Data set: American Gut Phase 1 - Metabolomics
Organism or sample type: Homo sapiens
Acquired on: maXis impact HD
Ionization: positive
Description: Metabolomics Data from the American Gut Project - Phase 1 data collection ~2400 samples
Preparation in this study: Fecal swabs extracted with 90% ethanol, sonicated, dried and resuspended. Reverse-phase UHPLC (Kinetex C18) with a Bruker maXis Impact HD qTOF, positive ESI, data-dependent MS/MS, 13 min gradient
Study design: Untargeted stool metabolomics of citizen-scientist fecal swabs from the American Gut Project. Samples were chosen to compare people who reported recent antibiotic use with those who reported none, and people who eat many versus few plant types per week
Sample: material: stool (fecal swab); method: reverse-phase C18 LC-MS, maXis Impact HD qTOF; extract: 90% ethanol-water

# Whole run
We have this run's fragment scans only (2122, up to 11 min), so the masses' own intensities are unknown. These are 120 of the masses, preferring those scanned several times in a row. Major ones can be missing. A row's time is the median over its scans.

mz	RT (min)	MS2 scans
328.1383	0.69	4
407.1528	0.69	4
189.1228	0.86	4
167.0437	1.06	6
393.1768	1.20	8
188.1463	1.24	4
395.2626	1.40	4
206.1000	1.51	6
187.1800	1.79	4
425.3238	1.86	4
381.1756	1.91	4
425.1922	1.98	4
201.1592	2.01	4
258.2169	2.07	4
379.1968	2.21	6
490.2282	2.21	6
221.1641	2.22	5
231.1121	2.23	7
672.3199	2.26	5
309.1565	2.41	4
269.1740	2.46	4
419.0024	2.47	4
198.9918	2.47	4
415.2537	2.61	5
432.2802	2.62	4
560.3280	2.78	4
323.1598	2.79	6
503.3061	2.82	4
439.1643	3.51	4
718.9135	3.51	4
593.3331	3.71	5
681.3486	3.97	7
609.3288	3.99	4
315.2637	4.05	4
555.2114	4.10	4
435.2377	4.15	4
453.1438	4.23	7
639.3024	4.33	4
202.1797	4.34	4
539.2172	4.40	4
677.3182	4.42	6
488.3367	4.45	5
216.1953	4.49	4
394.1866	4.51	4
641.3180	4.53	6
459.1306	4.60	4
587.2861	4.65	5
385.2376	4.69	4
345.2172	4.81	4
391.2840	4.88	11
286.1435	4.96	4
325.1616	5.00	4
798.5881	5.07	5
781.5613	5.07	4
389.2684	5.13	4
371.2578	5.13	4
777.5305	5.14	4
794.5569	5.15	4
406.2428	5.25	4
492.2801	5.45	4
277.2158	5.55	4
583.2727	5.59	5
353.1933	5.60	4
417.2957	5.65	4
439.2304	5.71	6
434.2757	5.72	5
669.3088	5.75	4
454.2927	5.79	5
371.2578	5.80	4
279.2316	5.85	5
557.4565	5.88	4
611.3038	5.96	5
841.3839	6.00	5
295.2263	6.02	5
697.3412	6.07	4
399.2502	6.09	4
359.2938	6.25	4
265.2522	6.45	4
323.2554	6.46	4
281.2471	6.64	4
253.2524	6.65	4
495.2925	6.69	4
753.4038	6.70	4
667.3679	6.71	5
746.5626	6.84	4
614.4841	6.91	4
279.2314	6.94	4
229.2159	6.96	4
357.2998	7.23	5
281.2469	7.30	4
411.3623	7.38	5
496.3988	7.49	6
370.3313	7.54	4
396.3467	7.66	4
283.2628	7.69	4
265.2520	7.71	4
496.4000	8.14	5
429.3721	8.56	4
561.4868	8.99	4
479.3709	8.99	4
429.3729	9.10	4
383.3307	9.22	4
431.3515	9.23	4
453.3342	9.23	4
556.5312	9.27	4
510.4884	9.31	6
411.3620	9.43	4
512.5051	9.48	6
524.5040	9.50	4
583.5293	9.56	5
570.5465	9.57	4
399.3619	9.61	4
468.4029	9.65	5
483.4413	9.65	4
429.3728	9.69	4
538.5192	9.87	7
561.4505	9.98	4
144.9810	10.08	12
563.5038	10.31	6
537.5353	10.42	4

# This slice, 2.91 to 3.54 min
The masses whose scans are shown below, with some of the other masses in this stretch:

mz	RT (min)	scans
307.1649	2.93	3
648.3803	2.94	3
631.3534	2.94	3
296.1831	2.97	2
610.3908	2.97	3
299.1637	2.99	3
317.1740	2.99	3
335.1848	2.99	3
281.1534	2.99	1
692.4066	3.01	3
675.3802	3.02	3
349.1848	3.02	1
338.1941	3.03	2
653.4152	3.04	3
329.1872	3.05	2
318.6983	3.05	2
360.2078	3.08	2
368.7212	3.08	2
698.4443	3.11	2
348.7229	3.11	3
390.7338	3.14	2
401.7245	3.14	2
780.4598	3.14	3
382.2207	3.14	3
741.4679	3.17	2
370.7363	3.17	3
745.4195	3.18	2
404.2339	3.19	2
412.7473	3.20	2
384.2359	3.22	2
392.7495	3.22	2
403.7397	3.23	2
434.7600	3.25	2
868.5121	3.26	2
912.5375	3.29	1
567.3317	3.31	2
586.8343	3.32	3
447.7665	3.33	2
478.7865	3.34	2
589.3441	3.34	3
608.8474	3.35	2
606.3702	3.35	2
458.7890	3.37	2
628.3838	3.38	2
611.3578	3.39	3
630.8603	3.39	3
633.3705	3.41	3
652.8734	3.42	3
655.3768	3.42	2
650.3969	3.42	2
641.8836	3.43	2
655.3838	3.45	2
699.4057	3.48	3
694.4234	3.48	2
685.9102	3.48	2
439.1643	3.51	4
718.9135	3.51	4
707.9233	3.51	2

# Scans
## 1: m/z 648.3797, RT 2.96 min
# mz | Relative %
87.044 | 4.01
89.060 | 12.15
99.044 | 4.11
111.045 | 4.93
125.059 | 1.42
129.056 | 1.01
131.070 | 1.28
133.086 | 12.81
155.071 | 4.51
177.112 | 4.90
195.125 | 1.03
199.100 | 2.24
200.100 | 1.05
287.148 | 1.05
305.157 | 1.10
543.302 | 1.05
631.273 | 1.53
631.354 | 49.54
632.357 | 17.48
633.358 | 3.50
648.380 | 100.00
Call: Likely formula C28H54O15 ([M+NH4]+, ion C28H58NO15+).
Assigned peaks: m/z 87.044 C4H7O2+; m/z 89.060 C4H9O2+; m/z 99.044 C5H7O2+; m/z 133.086 C6H13O3+; m/z 177.112 C8H17O4+; m/z 631.354 C28H55O15+ (NH3 lost); m/z 648.380 C28H58NO15+ (precursor)
Structure candidates for C28H54O15 [M+NH4]+, most likely first: OCCOCCOCCOCCOCCOCCOC1COC2C(OCCOCCOCCOCCOCCO)COC12 (in silico) 0.08; O=C(O)CCCCC(=O)OCCOCCOCCOCCOCCOCCOCCOCCOCCOCCOCCO 0.05; other 0.87

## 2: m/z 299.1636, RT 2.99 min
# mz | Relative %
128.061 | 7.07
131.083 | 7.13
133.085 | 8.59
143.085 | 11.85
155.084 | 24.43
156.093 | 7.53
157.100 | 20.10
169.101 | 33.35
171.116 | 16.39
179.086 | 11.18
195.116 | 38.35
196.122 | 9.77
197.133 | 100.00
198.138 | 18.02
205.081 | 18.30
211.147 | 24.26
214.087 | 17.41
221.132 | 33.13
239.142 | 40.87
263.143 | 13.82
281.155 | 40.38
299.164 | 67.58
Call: The ion is C19H23O3+.
Assigned peaks: m/z 143.085 C11H11+; m/z 155.084 C12H11+; m/z 157.100 C12H13+; m/z 169.101 C13H13+; m/z 171.116 C13H15+; m/z 179.086 C14H11+; m/z 195.116 C15H15+; m/z 197.133 C15H17+; m/z 211.147 C16H19+ (C3H4O3 lost); m/z 221.132 C17H17+ (C2H6O3 lost); m/z 239.142 C17H19O+ (C2H4O2 lost); m/z 263.143 C19H19O+ (2 H2O lost); m/z 299.164 C19H23O3+ (precursor)

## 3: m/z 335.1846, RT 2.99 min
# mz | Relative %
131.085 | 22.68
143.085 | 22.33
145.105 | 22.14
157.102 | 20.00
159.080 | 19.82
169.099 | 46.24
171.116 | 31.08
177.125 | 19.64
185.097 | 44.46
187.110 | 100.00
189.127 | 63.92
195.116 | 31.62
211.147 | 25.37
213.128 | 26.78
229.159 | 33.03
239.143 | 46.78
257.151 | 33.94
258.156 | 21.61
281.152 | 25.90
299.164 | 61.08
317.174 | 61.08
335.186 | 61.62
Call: Mass differences fit H2O to 317.174, 2 H2O to 299.164, 3 H2O to 281.152, C6H10O4 to 189.127. Small ions: 171.116 C13H15+, 157.102 C12H13+, 143.085 C11H11+, 131.085 C10H11+.

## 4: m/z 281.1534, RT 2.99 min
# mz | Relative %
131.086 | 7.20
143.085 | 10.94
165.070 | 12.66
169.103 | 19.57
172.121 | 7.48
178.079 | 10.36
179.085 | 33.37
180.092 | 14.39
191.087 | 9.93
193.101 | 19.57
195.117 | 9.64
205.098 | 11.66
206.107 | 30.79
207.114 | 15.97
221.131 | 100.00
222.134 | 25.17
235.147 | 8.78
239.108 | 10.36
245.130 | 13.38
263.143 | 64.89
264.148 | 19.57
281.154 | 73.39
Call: The ion is C19H21O2+.
Assigned peaks: m/z 131.086 C10H11+; m/z 143.085 C11H11+; m/z 165.070 C13H9+; m/z 179.085 C14H11+; m/z 180.092 C14H12+•; m/z 193.101 C15H13+ (C4H8O2 lost); m/z 195.117 C15H15+ (C4H6O2 lost); m/z 206.107 C16H14+•; m/z 221.131 C17H17+ (C2H4O2 lost); m/z 235.147 C18H19+ (CH2O2 lost); m/z 263.143 C19H19O+ (H2O lost); m/z 281.154 C19H21O2+ (precursor)
Structure candidates for C19H22O3 [M+H-H2O]+, most likely first: Cc1ccc2c(CCC3CC(O)CC(=O)O3)c(C)ccc2c1 0.16; other 0.84

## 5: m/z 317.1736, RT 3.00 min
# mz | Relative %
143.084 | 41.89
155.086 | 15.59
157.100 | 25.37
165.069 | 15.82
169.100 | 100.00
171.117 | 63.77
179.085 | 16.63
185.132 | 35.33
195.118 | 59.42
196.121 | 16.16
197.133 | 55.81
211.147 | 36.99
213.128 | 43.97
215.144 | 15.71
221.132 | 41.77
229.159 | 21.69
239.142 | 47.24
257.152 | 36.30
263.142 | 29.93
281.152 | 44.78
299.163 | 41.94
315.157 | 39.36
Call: The ion is C19H25O4+.
Assigned peaks: m/z 143.084 C11H11+; m/z 155.086 C12H11+; m/z 157.100 C12H13+; m/z 165.069 C13H9+; m/z 169.100 C13H13+; m/z 171.117 C13H15+; m/z 185.132 C14H17+; m/z 195.118 C15H15+; m/z 211.147 C16H19+; m/z 213.128 C15H17O+; m/z 215.144 C15H19O+; m/z 221.132 C17H17+; m/z 229.159 C16H21O+ (C3H4O3 lost); m/z 239.142 C17H19O+ (C2H6O3 lost); m/z 257.152 C17H21O2+ (C2H4O2 lost); m/z 263.142 C19H19O+ (3 H2O lost); m/z 281.152 C19H21O2+ (2 H2O lost); m/z 299.163 C19H23O3+ (H2O lost)

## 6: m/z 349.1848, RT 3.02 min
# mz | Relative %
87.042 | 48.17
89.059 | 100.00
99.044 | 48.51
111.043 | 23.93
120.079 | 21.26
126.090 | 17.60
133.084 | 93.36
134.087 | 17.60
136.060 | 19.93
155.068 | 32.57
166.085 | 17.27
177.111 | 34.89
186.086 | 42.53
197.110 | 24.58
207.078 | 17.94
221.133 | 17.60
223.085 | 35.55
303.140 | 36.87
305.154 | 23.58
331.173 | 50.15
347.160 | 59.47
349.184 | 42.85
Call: Mass differences fit H2O to 331.173. Small ions: 89.059 C4H9O2+.

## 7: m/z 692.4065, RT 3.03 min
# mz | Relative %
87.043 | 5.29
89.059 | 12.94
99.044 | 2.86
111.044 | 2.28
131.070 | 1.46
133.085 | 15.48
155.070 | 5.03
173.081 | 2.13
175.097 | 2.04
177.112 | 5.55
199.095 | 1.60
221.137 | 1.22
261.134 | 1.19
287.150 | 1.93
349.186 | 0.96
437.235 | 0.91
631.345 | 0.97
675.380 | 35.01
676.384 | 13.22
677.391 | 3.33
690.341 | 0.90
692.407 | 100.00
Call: Likely formula C30H58O16 ([M+NH4]+, ion C30H62NO16+).
Assigned peaks: m/z 87.043 C4H7O2+; m/z 89.059 C4H9O2+; m/z 99.044 C5H7O2+; m/z 111.044 C6H7O2+; m/z 131.070 C6H11O3+; m/z 133.085 C6H13O3+; m/z 155.070 C8H11O3+; m/z 173.081 C8H13O4+; m/z 175.097 C8H15O4+; m/z 177.112 C8H17O4+; m/z 199.095 C10H15O4+; m/z 675.380 C30H59O16+ (NH3 lost); m/z 692.407 C30H62NO16+ (precursor)
Structure candidates for C30H58O16 [M+NH4]+, most likely first: OCCOCCOCCOCCOCCOCCOC1COC2C(OCCOCCOCCOCCOCCOCCO)COC12 (in silico) 0.08; O=C(O)CCCCC(=O)OCCOCCOCCOCCOCCOCCOCCOCCOCCOCCOCCOCCO 0.04; O=C(CCCCC(=O)OCCOCCOCCOCCOCCOCCO)OCCOCCOCCOCCOCCOCCO (in silico) 0.03; other 0.85

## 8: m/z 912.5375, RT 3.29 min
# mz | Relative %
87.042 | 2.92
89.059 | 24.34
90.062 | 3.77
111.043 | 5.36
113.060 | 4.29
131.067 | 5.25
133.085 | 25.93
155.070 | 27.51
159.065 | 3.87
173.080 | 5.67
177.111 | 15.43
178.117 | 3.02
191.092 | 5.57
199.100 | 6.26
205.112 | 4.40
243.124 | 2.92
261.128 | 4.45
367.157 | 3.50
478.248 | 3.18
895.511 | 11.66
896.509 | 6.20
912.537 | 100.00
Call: Mass differences fit NH3 to 895.511. Small ions: 113.060 C6H9O2+, 89.059 C4H9O2+.

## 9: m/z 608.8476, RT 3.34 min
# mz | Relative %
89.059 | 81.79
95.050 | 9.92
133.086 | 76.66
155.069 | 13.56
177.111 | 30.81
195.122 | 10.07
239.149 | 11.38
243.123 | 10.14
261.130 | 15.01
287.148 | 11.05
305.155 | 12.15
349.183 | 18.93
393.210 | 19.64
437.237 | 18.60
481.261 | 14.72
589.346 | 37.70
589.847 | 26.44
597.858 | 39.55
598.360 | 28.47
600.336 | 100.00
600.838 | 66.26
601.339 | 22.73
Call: Small ions: 95.050 C6H7O+, 89.059 C4H9O2+.

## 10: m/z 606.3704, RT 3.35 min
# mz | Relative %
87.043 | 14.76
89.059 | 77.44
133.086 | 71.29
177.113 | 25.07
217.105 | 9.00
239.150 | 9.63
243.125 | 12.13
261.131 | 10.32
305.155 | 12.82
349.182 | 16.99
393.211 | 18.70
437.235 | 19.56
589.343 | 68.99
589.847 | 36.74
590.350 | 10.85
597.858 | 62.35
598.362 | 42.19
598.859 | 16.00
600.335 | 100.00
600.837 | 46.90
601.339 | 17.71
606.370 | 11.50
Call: The ion is C26H56NO14+. This scan alone may not settle the call. Some main peaks are unassigned, so the spectrum may be mixed.

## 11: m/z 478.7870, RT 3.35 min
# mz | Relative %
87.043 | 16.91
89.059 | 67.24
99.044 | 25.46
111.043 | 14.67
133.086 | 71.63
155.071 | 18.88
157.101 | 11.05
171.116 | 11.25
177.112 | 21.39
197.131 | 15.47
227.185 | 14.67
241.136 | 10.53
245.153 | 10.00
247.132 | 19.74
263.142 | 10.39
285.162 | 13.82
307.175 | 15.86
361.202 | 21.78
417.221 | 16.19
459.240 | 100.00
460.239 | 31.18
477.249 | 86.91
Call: Small ions: 171.116 C13H15+, 157.101 C12H13+, 155.071 C8H11O3+, 89.059 C4H9O2+, 87.043 C4H7O2+.

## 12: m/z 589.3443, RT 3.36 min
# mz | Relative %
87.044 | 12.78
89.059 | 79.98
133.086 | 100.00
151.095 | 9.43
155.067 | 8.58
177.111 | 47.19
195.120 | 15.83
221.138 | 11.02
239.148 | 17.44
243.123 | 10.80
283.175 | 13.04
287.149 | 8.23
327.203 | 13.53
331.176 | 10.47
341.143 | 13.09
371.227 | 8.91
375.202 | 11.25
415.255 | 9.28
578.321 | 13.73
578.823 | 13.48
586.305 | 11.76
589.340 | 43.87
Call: Tentative composition C26H53O14+. This scan alone may not settle the call.
Assigned peaks: m/z 87.044 C4H7O2+; m/z 89.059 C4H9O2+; m/z 133.086 C6H13O3+; m/z 151.095 C6H15O4+; m/z 177.111 C8H17O4+; m/z 221.138 C10H21O5+; m/z 239.148 C10H23O6+; m/z 243.123 C12H19O5+; m/z 283.175 C12H27O7+; m/z 287.149 C14H23O6+; m/z 341.143 C13H25O10+; m/z 371.227 C16H35O9+; m/z 415.255 C18H39O10+; m/z 589.340 C26H53O14+ (precursor)
Structure candidates for C26H52O14 [M+H]+, most likely first: COC(=O)CCOCCOCCOCCOCCOCCOCCOCCOCCOCCOCCOCCO 0.11; CC(=O)OCCOCCOCCOCCOCCOCCOCCOCCOCCOCCOCCOCCO (in silico) 0.03; other 0.86

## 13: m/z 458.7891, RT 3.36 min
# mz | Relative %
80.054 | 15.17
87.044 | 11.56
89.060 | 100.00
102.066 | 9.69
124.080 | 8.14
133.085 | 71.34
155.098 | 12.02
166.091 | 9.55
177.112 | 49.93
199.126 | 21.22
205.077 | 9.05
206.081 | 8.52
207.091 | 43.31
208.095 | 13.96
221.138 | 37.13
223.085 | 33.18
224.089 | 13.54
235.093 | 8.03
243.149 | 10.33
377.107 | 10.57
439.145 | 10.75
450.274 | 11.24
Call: Small ions: 89.060 C4H9O2+, 87.044 C4H7O2+.

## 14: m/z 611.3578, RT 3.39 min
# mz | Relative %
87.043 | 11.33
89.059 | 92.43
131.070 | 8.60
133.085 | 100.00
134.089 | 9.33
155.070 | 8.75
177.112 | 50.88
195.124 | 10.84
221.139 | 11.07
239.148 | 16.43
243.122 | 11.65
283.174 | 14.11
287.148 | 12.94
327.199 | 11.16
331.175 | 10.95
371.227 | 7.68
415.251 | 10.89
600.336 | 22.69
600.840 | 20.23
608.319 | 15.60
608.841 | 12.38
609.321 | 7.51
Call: Small ions: 155.070 C8H11O3+, 131.070 C6H11O3+, 89.059 C4H9O2+, 87.043 C4H7O2+.

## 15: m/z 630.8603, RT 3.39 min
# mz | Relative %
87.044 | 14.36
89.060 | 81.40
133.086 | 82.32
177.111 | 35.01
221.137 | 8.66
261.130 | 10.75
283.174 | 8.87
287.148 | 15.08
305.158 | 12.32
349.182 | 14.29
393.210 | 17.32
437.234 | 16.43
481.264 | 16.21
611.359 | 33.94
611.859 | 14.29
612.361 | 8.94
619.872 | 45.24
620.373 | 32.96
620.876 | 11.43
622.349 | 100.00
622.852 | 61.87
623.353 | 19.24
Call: Small ions: 89.060 C4H9O2+, 87.044 C4H7O2+.

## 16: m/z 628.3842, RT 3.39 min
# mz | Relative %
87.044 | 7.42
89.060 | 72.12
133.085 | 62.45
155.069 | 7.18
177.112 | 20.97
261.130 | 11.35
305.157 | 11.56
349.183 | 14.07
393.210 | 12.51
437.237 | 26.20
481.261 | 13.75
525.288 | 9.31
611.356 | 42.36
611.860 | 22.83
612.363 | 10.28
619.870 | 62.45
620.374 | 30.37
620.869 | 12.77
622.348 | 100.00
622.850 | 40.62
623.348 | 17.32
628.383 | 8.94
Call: Mass differences fit NH3 to 611.356. Small ions: 89.060 C4H9O2+, 87.044 C4H7O2+.

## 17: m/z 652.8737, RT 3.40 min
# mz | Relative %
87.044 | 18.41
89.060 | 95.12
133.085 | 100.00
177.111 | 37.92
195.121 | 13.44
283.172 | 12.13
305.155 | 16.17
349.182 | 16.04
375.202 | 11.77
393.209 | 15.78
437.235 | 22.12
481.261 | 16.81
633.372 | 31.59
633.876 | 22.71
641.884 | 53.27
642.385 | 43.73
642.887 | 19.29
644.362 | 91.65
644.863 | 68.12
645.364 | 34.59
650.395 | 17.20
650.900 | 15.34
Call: Small ions: 89.060 C4H9O2+, 87.044 C4H7O2+.

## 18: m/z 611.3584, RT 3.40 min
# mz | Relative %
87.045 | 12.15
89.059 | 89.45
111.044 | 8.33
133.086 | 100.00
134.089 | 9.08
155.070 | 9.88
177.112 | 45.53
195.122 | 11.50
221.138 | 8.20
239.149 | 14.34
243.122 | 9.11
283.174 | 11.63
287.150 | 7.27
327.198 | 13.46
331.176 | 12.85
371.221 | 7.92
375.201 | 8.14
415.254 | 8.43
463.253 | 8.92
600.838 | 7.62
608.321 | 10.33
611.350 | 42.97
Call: Small ions: 111.044 C6H7O2+, 89.059 C4H9O2+, 87.045 C4H7O2+.

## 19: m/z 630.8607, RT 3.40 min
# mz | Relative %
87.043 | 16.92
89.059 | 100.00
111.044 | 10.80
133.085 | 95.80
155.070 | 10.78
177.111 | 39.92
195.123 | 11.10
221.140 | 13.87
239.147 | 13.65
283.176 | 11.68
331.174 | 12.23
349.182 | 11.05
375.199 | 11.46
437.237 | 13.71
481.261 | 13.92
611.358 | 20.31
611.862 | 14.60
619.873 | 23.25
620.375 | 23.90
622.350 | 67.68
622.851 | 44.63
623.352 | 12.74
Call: Small ions: 155.070 C8H11O3+, 89.059 C4H9O2+, 87.043 C4H7O2+.

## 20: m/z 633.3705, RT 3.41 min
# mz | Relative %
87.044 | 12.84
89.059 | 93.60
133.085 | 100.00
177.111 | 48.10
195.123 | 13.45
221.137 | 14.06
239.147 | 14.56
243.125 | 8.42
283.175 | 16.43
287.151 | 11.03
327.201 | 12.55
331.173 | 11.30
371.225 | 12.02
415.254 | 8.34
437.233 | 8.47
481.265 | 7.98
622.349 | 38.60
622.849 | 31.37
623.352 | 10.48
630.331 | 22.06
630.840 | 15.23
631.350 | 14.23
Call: Tentatively COC(=O)CCOCCOCCOCCOCCOCCOCCOCCOCCOCCOCCOCCOCCO (C28H56O15, [M+H]+). This scan alone may not settle the call.
Assigned peaks: m/z 87.044 C4H7O2+; m/z 89.059 C4H9O2+; m/z 133.085 C6H13O3+; m/z 177.111 C8H17O4+; m/z 195.123 C8H19O5+; m/z 221.137 C10H21O5+; m/z 239.147 C10H23O6+; m/z 283.175 C12H27O7+; m/z 327.201 C14H31O8+; m/z 331.173 C16H27O7+; m/z 371.225 C16H35O9+; m/z 415.254 C18H39O10+
Structure candidates for C28H56O15 [M+H]+, most likely first: COC(=O)CCOCCOCCOCCOCCOCCOCCOCCOCCOCCOCCOCCOCCO 0.57; other 0.43

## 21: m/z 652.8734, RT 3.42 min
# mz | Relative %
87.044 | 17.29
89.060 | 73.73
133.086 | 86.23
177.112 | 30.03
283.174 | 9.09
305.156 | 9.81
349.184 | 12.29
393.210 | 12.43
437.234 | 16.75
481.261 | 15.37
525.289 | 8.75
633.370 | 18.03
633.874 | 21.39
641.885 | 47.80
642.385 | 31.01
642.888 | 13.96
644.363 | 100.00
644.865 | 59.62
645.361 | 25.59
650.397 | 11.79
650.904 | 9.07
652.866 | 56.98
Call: Small ions: 89.060 C4H9O2+, 87.044 C4H7O2+.

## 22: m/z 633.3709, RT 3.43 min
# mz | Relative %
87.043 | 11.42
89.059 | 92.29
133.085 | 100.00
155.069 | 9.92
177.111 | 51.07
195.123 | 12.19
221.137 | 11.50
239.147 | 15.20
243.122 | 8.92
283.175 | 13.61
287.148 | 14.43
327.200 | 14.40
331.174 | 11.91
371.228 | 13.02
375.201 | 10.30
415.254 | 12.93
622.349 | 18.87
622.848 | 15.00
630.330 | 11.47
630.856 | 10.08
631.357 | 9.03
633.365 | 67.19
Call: Tentatively COC(=O)CCOCCOCCOCCOCCOCCOCCOCCOCCOCCOCCOCCOCCO (C28H56O15, [M+H]+). This scan alone may not settle the call.
Assigned peaks: m/z 87.043 C4H7O2+; m/z 89.059 C4H9O2+; m/z 133.085 C6H13O3+; m/z 177.111 C8H17O4+; m/z 195.123 C8H19O5+; m/z 221.137 C10H21O5+; m/z 239.147 C10H23O6+; m/z 243.122 C12H19O5+; m/z 283.175 C12H27O7+; m/z 287.148 C14H23O6+; m/z 327.200 C14H31O8+; m/z 331.174 C16H27O7+; m/z 371.228 C16H35O9+; m/z 415.254 C18H39O10+; m/z 633.365 C28H57O15+ (precursor)
Structure candidates for C28H56O15 [M+H]+, most likely first: COC(=O)CCOCCOCCOCCOCCOCCOCCOCCOCCOCCOCCOCCOCCO 0.57; other 0.43

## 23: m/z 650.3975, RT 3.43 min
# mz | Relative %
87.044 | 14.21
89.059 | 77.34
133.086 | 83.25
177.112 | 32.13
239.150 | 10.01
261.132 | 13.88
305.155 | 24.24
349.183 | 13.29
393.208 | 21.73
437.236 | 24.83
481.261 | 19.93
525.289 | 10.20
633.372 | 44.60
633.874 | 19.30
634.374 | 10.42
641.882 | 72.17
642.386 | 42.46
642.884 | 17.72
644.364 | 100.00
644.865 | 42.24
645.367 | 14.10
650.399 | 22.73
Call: Appears at about the same time as scan 20, and together they fit one molecule, C28H56O15, as [M+H]+ there and [M+NH4]+ here. That would make the ion C28H60NO15+.

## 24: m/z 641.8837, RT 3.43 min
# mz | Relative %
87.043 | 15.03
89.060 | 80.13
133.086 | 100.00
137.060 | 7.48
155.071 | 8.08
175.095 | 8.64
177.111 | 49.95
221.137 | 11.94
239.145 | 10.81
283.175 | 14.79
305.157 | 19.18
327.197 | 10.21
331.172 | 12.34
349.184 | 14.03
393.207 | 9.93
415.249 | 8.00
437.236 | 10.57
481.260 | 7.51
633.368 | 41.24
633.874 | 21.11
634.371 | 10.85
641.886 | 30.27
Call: Small ions: 137.060 C8H9O2+, 89.060 C4H9O2+, 87.043 C4H7O2+.

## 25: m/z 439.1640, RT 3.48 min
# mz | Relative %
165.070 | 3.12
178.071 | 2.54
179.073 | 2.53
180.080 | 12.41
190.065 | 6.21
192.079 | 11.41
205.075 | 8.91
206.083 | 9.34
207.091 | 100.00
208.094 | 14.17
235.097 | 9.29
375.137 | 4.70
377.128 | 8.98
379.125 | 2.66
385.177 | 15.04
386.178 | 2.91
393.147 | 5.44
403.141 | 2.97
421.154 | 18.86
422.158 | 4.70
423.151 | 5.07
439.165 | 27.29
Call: The ion is C22H24ClN6O2+. Likely class: Azoles.
Assigned peaks: m/z 180.080 C13H10N+; m/z 190.065 C14H8N+; m/z 192.079 C8H15ClNO2+; m/z 205.075 C14H9N2+; m/z 207.091 C14H11N2+; m/z 235.097 C14H11N4+; m/z 377.128 C20H18ClN6+ (C2H6O2 lost); m/z 385.177 C22H21N6O+; m/z 421.154 C22H22ClN6O+ (H2O lost); m/z 439.165 C22H24ClN6O2+ (precursor)

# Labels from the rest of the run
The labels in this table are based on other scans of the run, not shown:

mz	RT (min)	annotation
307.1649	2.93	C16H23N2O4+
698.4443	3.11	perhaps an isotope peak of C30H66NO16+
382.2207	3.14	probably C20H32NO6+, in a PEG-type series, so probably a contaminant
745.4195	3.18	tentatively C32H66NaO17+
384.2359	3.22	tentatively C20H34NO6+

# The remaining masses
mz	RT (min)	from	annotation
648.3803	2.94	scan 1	probably C28H54O15 [M+NH4]+, in a PEG-type series, so probably a contaminant
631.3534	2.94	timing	probably [M+H]+ of the molecule that gives 648.3803 (C28H54O15), in a PEG-type series, so probably a contaminant
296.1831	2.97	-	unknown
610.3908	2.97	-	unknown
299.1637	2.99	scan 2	C19H23O3+
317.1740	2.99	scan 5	C19H25O4+
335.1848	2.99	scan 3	unknown
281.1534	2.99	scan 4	C19H21O2+
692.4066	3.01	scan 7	probably C30H58O16 [M+NH4]+, in a PEG-type series, so probably a contaminant
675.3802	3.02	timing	probably [M+H]+ of the molecule that gives 692.4066 (C30H58O16), in a PEG-type series, so probably a contaminant
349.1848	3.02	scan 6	unknown
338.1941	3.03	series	likely an ethoxylated polymer, in a series with steps of C2H4O
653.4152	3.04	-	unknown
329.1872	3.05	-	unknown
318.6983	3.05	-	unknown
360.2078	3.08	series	likely an ethoxylated polymer, in a series with steps of C2H4O
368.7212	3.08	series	likely an ethoxylated polymer, in a series with steps of C2H4O
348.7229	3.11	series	likely an ethoxylated polymer, in a series with steps of C2H4O
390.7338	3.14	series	likely an ethoxylated polymer, in a series with steps of C2H4O
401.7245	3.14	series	likely an ethoxylated polymer, in a series with steps of C2H4O
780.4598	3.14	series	likely an ethoxylated polymer, in a series with steps of C2H4O
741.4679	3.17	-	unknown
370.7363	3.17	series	likely an ethoxylated polymer, in a series with steps of C2H4O
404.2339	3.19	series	likely an ethoxylated polymer, in a series with steps of C2H4O
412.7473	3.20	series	likely an ethoxylated polymer, in a series with steps of C2H4O
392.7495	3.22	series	likely an ethoxylated polymer, in a series with steps of C2H4O
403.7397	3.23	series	likely an ethoxylated polymer, in a series with steps of C2H4O
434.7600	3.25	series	likely an ethoxylated polymer, in a series with steps of C2H4O
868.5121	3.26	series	likely an ethoxylated polymer, in a series with steps of C2H4O
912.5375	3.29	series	likely an ethoxylated polymer, in a series with steps of C2H4O
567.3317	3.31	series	likely an ethoxylated polymer, in a series with steps of C2H4O
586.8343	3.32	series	likely an ethoxylated polymer, in a series with steps of C2H4O
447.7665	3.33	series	likely an ethoxylated polymer, in a series with steps of C2H4O
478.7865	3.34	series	likely an ethoxylated polymer, in a series with steps of C2H4O
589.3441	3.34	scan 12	tentatively C26H53O14+, in a PEG-type series, so probably a contaminant
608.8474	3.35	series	likely an ethoxylated polymer, in a series with steps of C2H4O
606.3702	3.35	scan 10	probably C26H56NO14+ (the spectrum may be mixed), in a PEG-type series, so probably a contaminant
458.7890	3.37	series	likely an ethoxylated polymer, in a series with steps of C2H4O
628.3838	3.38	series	likely an ethoxylated polymer, in a series with steps of C2H4O
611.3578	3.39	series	likely an ethoxylated polymer, in a series with steps of C2H4O
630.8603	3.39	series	likely an ethoxylated polymer, in a series with steps of C2H4O
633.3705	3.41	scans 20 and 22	tentatively COC(=O)CCOCCOCCOCCOCCOCCOCCOCCOCCOCCOCCOCCOCCO, C28H56O15 [M+H]+, usually a lab contaminant
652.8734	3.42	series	likely an ethoxylated polymer, in a series with steps of C2H4O
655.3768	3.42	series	likely an ethoxylated polymer, in a series with steps of C2H4O
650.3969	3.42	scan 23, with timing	probably [M+NH4]+ of the molecule that gives 633.3705 (C28H56O15), usually a lab contaminant
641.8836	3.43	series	likely an ethoxylated polymer, in a series with steps of C2H4O
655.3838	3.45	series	likely an ethoxylated polymer, in a series with steps of C2H4O
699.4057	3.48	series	likely an ethoxylated polymer, in a series with steps of C2H4O
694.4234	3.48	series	likely an ethoxylated polymer, in a series with steps of C2H4O
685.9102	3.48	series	likely an ethoxylated polymer, in a series with steps of C2H4O
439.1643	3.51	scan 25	C22H24ClN6O2+
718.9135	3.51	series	likely an ethoxylated polymer, in a series with steps of C2H4O
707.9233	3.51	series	likely an ethoxylated polymer, in a series with steps of C2H4O

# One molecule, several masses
- At 2.94 min, 2 masses probably come from one molecule, C28H54O15, in a PEG-type series, so probably a contaminant: 648.3803 [M+NH4]+ and 631.3534 [M+H]+.
- At 3.01 min, 2 masses probably come from one molecule, C30H58O16, in a PEG-type series, so probably a contaminant: 692.4066 [M+NH4]+ and 675.3802 [M+H]+.
- At 3.41 min, 2 masses probably come from one molecule, tentatively COC(=O)CCOCCOCCOCCOCCOCCOCCOCCOCCOCCOCCOCCOCCO (C28H56O15), usually a lab contaminant: 633.3705 [M+H]+ and 650.3969 [M+NH4]+.